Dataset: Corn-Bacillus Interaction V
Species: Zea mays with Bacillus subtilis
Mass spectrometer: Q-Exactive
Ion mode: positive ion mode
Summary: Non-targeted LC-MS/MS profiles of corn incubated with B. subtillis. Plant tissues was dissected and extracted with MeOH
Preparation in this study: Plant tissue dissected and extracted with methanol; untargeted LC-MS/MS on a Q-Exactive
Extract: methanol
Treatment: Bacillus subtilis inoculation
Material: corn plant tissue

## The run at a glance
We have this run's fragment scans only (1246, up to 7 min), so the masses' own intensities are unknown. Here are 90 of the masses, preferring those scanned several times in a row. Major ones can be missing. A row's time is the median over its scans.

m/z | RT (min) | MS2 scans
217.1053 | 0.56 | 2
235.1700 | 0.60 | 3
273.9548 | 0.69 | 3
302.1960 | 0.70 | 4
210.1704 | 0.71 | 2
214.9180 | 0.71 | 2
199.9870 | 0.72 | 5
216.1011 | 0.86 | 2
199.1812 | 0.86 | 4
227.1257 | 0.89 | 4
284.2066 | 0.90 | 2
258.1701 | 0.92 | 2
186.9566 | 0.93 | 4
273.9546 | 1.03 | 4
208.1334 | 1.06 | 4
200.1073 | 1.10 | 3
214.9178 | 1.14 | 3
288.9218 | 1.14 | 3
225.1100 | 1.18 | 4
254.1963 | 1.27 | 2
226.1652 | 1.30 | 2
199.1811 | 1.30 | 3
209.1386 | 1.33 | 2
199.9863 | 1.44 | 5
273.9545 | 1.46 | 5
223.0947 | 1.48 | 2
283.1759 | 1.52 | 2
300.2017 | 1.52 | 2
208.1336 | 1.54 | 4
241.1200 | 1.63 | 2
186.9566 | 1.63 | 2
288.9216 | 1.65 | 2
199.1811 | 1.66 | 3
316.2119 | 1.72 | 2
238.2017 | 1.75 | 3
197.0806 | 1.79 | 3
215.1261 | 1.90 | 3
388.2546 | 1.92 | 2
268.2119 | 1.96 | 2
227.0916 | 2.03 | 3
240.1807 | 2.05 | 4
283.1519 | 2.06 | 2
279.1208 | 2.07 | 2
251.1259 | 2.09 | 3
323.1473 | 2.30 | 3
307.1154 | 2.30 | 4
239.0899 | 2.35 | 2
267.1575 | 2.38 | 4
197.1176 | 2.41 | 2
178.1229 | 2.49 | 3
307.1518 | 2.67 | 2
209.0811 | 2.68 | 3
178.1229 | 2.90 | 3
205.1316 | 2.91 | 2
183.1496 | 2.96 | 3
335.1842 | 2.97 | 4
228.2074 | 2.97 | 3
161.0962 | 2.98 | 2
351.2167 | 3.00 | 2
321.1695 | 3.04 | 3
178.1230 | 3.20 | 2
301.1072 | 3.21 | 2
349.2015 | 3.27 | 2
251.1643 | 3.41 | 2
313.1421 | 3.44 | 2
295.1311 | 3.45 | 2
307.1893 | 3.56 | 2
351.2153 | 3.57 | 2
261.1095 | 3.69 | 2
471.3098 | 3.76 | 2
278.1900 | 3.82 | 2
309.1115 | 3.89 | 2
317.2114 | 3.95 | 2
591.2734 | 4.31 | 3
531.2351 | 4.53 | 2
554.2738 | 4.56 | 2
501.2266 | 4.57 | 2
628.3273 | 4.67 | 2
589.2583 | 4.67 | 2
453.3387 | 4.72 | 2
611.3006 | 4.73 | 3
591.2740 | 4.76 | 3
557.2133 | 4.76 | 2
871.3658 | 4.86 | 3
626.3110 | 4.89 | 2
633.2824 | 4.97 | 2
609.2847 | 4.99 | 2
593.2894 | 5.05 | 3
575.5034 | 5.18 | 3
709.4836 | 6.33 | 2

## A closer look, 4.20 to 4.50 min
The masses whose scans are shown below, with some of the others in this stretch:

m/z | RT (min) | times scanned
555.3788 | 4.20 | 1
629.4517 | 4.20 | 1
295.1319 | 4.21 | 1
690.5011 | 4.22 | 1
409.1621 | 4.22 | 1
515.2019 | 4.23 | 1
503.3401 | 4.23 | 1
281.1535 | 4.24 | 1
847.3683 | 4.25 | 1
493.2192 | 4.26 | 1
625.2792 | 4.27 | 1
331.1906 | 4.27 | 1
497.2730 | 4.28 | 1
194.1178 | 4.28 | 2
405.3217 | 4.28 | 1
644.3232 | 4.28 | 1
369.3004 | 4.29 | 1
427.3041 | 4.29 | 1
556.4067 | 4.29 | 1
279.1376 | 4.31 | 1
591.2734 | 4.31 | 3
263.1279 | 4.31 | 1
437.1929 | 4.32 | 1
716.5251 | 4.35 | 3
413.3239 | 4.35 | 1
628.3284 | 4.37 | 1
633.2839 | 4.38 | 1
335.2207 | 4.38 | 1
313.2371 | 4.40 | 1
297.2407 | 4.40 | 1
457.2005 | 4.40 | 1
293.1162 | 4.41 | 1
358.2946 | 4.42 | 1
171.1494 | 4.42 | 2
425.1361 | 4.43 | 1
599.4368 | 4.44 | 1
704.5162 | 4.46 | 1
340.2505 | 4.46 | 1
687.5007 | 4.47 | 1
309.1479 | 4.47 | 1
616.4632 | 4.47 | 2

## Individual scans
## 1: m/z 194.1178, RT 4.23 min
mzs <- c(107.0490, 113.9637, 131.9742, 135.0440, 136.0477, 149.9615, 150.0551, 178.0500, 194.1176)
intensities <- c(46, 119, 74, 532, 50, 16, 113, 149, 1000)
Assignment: Ion C11H16NO2+, likely [M+H]+ of C11H15NO2; structure open. (p = 0.73).
Peaks: m/z 194.1176 precursor; m/z 150.0551 C8H8NO2+; m/z 135.0440 C8H7O2+; m/z 107.0490 C7H7O+

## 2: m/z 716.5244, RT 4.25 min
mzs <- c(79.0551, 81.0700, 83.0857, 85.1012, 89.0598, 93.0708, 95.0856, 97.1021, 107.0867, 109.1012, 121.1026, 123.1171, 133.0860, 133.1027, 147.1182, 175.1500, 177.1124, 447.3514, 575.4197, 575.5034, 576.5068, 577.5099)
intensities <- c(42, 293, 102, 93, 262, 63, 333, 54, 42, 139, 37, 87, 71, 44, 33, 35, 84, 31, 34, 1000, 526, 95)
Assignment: Level 3: PE 34:2 | C39H74NO8P | [M+H]+.
Peaks: m/z 575.5034 C37H67O4+; m/z 123.1171 C9H15+; m/z 109.1012 C8H13+; m/z 97.1021 C7H13+; m/z 95.0856 C7H11+; m/z 93.0708 C7H9+; m/z 85.1012 C6H13+; m/z 83.0857 C6H11+; m/z 81.0700 C6H9+; m/z 79.0551 C6H7+

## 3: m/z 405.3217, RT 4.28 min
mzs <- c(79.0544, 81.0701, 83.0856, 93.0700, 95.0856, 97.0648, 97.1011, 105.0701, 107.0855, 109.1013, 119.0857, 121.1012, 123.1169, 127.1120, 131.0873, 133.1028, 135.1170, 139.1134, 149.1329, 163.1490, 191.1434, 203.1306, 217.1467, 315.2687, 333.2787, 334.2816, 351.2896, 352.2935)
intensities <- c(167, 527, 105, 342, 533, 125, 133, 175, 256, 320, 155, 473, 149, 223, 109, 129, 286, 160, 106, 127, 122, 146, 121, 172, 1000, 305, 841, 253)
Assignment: Ion C22H45O6+, likely [M+H]+ of C22H44O6; structure open. (p = 0.99). Likely class: Fatty Acyls.
Candidates for C22H44O6 [M+H]+, with the chance of each: CCCCCCCC(O)C(O)CCC(O)C(O)CCCCCCCCC(=O)O (in silico) 7%; 3,5,10,14,15-pentahydroxy-12,16-dimethylicosan-2-one, CCCCC(C)C(O)C(O)CC(C)CC(O)CCCCC(O)CC(O)C(C)=O 7%; 9,10,12,13-tetrahydroxydocosanoic acid, CCCCCCCCCC(O)C(O)CC(O)C(O)CCCCCCCC(=O)O 7%; other 79%
Peaks: m/z 351.2896 C22H39O3+; m/z 333.2787 C22H37O2+; m/z 315.2687 C22H35O+; m/z 191.1434 C13H19O+; m/z 163.1490 C12H19+; m/z 149.1329 C11H17+; m/z 135.1170 C10H15+; m/z 127.1120 C8H15O+; m/z 123.1169 C9H15+; m/z 121.1012 C9H13+; m/z 119.0857 C9H11+; m/z 109.1013 C8H13+; m/z 107.0855 C8H11+; m/z 105.0701 C8H9+; m/z 97.1011 C7H13+; m/z 97.0648 C6H9O+; m/z 95.0856 C7H11+; m/z 93.0700 C7H9+; m/z 83.0856 C6H11+; m/z 81.0701 C6H9+; m/z 79.0544 C6H7+

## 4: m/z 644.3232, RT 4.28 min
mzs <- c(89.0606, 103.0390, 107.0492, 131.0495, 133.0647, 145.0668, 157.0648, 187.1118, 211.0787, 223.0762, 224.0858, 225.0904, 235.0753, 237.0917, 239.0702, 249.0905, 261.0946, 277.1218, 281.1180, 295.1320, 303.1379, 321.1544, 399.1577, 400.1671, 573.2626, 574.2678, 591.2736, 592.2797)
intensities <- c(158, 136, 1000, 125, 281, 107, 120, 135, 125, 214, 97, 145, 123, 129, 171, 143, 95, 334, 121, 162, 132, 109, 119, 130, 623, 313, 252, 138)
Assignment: Fragments with one fitting formula: 107.0492 C7H7O+, 103.0390 C4H7O3+.

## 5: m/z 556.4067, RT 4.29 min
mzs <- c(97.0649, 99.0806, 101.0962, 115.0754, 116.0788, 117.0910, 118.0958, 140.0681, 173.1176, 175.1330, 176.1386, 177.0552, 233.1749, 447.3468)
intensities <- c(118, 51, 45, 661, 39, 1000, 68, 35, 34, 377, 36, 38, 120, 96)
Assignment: Ion C27H58NO10+, likely [M+NH4]+ of C27H54O10; structure open. (p = 0.95).
Peaks: m/z 233.1749 C12H25O4+; m/z 175.1330 C9H19O3+; m/z 117.0910 C6H13O2+; m/z 115.0754 C6H11O2+; m/z 101.0962 C6H13O+; m/z 99.0806 C6H11O+; m/z 97.0649 C6H9O+

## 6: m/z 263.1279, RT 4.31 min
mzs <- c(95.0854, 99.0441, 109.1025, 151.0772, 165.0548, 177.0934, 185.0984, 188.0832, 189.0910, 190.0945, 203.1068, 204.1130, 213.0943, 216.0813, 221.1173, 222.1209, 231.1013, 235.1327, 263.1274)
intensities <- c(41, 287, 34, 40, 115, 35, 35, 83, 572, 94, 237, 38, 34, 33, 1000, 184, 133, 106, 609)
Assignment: Composition C15H19O4+; not identified further. (p = 1.00).
Peaks: m/z 263.1274 precursor; m/z 235.1327 C14H19O3+; m/z 231.1013 C14H15O3+; m/z 221.1173 C13H17O3+; m/z 203.1068 C13H15O2+; m/z 189.0910 C12H13O2+; m/z 165.0548 C9H9O3+; m/z 99.0441 C5H7O2+; m/z 95.0854 C7H11+

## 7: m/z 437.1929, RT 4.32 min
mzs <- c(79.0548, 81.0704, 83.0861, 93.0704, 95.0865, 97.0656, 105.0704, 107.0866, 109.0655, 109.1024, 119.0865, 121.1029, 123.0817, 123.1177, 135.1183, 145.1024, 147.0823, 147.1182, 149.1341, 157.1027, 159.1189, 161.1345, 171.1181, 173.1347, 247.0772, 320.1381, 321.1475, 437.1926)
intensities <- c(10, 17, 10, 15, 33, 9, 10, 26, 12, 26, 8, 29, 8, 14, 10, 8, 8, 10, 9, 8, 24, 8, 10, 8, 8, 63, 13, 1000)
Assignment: Fragments with one fitting formula: 105.0704 C8H9+, 93.0704 C7H9+, 83.0861 C6H11+, 81.0704 C6H9+.

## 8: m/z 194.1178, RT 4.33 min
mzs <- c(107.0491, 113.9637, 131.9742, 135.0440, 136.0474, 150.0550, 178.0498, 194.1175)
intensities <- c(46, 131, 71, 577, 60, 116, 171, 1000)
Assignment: Ion C11H16NO2+, likely [M+H]+ of C11H15NO2; structure open. (p = 0.74).
Peaks: m/z 194.1175 precursor; m/z 150.0550 C8H8NO2+; m/z 135.0440 C8H7O2+; m/z 107.0491 C7H7O+

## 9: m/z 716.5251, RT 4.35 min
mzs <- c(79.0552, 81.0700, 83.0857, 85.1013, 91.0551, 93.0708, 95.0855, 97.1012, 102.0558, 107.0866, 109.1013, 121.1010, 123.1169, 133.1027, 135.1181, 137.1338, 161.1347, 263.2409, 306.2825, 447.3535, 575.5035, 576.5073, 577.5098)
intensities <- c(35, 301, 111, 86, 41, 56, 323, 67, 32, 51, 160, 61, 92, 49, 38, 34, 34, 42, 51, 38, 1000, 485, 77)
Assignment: Fragments are those of a phosphatidylethanolamine. Mass fits PE 34:2, C39H74NO8P, as [M+H]+. Only the total of carbons and double bonds is known.
Peaks: m/z 575.5035 C37H67O4+; m/z 123.1169 C9H15+; m/z 121.1010 C9H13+; m/z 109.1013 C8H13+; m/z 97.1012 C7H13+; m/z 95.0855 C7H11+; m/z 93.0708 C7H9+; m/z 91.0551 C7H7+; m/z 85.1013 C6H13+; m/z 83.0857 C6H11+; m/z 81.0700 C6H9+

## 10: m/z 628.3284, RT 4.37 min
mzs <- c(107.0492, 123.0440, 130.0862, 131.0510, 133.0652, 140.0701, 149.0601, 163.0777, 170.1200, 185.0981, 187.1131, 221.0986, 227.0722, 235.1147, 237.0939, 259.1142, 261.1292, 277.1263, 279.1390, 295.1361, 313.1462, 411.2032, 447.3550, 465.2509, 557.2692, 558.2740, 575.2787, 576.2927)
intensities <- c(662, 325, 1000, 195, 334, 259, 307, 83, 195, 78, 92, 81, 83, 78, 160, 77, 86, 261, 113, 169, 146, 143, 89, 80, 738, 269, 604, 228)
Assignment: Fragments with one fitting formula: 130.0862 C6H12NO2+, 123.0440 C7H7O2+, 107.0492 C7H7O+.

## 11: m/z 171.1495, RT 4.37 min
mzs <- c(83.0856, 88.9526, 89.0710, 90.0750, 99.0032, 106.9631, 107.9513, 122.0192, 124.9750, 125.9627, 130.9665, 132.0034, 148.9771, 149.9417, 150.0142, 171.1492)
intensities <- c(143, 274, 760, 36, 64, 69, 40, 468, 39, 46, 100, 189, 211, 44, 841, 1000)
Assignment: Best ion formula, uncertain: C9H19N2O+. This spectrum alone may not be enough to confirm it. Much of the strong signal is not assigned to this ion.

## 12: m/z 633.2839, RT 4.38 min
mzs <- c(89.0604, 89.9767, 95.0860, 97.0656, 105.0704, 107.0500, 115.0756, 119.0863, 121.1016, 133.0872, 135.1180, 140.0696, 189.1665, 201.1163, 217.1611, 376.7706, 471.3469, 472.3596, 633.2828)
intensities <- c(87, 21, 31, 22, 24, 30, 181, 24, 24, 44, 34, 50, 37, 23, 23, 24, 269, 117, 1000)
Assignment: Fragments with one fitting formula: 121.1016 C9H13+, 115.0756 C6H11O2+, 105.0704 C8H9+, 95.0860 C7H11+.

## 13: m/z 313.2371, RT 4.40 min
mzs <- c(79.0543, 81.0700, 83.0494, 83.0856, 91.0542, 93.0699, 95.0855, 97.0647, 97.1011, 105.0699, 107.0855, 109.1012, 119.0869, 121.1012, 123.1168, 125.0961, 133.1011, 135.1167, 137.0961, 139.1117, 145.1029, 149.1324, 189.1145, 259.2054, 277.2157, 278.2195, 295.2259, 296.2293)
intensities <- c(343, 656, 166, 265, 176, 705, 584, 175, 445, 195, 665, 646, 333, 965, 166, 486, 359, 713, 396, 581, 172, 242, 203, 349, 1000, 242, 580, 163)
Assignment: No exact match. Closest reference: FA 18:2;O3 ([M+H-H2O]+ 311.2217), shifted by +2.0157 (+H2). That gives C18H33O4+. The formula is firmer than the structure.
Peaks: m/z 295.2259 C18H31O3+; m/z 277.2157 C18H29O2+; m/z 259.2054 C18H27O+; m/z 149.1324 C11H17+; m/z 139.1117 C9H15O+; m/z 137.0961 C9H13O+; m/z 135.1167 C10H15+; m/z 133.1011 C10H13+; m/z 125.0961 C8H13O+; m/z 123.1168 C9H15+; m/z 121.1012 C9H13+; m/z 109.1012 C8H13+; m/z 107.0855 C8H11+; m/z 105.0699 C8H9+; m/z 97.1011 C7H13+; m/z 97.0647 C6H9O+; m/z 95.0855 C7H11+; m/z 93.0699 C7H9+; m/z 91.0542 C7H7+; m/z 83.0856 C6H11+; m/z 83.0494 C5H7O+; m/z 81.0700 C6H9+; m/z 79.0543 C6H7+

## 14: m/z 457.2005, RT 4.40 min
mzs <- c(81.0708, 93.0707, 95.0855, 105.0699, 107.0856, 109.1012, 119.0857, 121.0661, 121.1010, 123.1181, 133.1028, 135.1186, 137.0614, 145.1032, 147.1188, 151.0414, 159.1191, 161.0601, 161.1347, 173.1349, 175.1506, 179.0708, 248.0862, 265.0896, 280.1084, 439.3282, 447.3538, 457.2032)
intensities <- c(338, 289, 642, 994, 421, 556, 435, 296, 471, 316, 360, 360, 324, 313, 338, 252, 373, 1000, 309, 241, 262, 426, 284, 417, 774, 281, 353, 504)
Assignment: Candidate ion formulas, none certain: C21H33N2O7S+, score 0.15. Fragments with one fitting formula: 121.1010 C9H13+, 119.0857 C9H11+, 109.1012 C8H13+, 107.0856 C8H11+, 105.0699 C8H9+, 95.0855 C7H11+.

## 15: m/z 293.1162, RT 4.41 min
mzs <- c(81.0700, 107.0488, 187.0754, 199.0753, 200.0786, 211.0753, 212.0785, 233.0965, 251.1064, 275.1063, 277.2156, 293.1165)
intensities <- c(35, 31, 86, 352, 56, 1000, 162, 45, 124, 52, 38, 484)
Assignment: Ion C19H17O3+, likely [M+H]+ of C19H16O3; structure open. (p = 0.79).
Peaks: m/z 293.1165 precursor; m/z 275.1063 C19H15O2+; m/z 251.1064 C17H15O2+; m/z 233.0965 C17H13O+; m/z 211.0753 C14H11O2+; m/z 199.0753 C13H11O2+; m/z 187.0754 C12H11O2+

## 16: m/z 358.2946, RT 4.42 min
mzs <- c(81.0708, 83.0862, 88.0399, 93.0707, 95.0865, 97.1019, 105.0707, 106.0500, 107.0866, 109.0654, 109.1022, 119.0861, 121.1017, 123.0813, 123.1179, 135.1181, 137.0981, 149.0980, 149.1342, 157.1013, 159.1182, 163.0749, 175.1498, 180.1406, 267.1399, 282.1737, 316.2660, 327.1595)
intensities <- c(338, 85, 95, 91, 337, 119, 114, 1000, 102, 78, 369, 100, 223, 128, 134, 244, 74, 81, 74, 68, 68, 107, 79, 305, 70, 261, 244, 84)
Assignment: Best ion formula, uncertain: C20H40NO4+. (p = 0.82).
Peaks: m/z 163.0749 C10H11O2+; m/z 157.1013 C12H13+; m/z 123.0813 C8H11O+; m/z 121.1017 C9H13+; m/z 119.0861 C9H11+; m/z 109.0654 C7H9O+; m/z 106.0500 C3H8NO3+; m/z 105.0707 C8H9+; m/z 97.1019 C7H13+; m/z 95.0865 C7H11+; m/z 93.0707 C7H9+; m/z 88.0399 C3H6NO2+; m/z 83.0862 C6H11+; m/z 81.0708 C6H9+

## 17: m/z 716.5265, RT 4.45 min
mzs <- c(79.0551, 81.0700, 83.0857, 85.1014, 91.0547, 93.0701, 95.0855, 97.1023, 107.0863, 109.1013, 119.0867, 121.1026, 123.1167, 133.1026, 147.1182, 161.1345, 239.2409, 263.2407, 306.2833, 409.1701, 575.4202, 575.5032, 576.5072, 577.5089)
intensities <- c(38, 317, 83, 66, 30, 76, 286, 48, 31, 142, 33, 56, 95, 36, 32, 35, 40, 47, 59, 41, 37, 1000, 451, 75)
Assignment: Level 3: PE 34:2 | C39H74NO8P | [M+H]+.
Peaks: m/z 575.5032 C37H67O4+; m/z 123.1167 C9H15+; m/z 109.1013 C8H13+; m/z 95.0855 C7H11+; m/z 93.0701 C7H9+; m/z 85.1014 C6H13+; m/z 83.0857 C6H11+; m/z 81.0700 C6H9+

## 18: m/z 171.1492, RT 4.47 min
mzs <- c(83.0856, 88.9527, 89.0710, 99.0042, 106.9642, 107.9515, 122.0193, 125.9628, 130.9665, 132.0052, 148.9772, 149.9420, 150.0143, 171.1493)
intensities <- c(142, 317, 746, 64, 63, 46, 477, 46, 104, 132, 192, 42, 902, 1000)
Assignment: Best ion formula, uncertain: C9H19N2O+. This spectrum alone may not be enough to confirm it. Much of the strong signal is not assigned to this ion.

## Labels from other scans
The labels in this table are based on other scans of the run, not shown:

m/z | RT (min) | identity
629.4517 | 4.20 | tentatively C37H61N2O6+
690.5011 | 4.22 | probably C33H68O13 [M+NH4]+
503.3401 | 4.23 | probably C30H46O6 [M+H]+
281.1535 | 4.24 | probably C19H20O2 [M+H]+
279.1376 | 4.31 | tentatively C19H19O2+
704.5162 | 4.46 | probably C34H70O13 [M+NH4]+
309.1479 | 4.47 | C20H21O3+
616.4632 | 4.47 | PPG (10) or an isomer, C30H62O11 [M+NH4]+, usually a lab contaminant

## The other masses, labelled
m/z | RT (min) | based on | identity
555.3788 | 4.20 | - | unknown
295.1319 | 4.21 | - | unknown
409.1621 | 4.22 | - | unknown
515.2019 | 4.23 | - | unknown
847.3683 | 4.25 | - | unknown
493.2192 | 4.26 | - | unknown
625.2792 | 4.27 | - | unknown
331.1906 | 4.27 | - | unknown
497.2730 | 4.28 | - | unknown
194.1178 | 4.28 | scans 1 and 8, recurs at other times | probably C11H15NO2 [M+H]+ (perhaps background, or a peak's tail)
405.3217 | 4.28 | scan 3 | probably C22H44O6 [M+H]+
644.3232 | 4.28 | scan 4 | unknown
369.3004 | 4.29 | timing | probably [M+H-2H2O]+ of the molecule that gives 405.3217 (C22H44O6)
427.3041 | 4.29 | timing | probably [M+Na]+ of the molecule that gives 405.3217 (C22H44O6)
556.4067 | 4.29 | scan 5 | probably C27H54O10 [M+NH4]+
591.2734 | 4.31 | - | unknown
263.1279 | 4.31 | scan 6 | C15H19O4+
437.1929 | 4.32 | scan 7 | unknown
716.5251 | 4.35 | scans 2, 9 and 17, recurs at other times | PE 34:2, C39H74NO8P [M+H]+ (perhaps background, or a peak's tail)
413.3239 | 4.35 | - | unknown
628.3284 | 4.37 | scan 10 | unknown
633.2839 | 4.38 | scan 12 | unknown
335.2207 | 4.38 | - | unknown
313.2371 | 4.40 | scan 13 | C18H33O4+
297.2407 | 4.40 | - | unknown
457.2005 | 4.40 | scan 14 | unknown
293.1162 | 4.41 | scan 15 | probably C19H16O3 [M+H]+
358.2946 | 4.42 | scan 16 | tentatively C20H40NO4+
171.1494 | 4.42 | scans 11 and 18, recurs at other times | tentatively C9H19N2O+ (the spectrum may be mixed) (perhaps background, or a peak's tail)
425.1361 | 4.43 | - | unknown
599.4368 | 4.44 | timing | probably [M+H]+ of the molecule that gives 616.4632 (PPG (10) or an isomer), usually a lab contaminant
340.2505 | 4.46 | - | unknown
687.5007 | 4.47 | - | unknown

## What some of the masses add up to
- At 4.28 min, 3 masses probably come from one molecule, C22H44O6: 405.3217 [M+H]+, 427.3041 [M+Na]+ and 369.3004 [M+H-2H2O]+.
- At 4.47 min, 2 masses probably come from one molecule, PPG (10) or an isomer (C30H62O11), usually a lab contaminant: 616.4632 [M+NH4]+ and 599.4368 [M+H]+.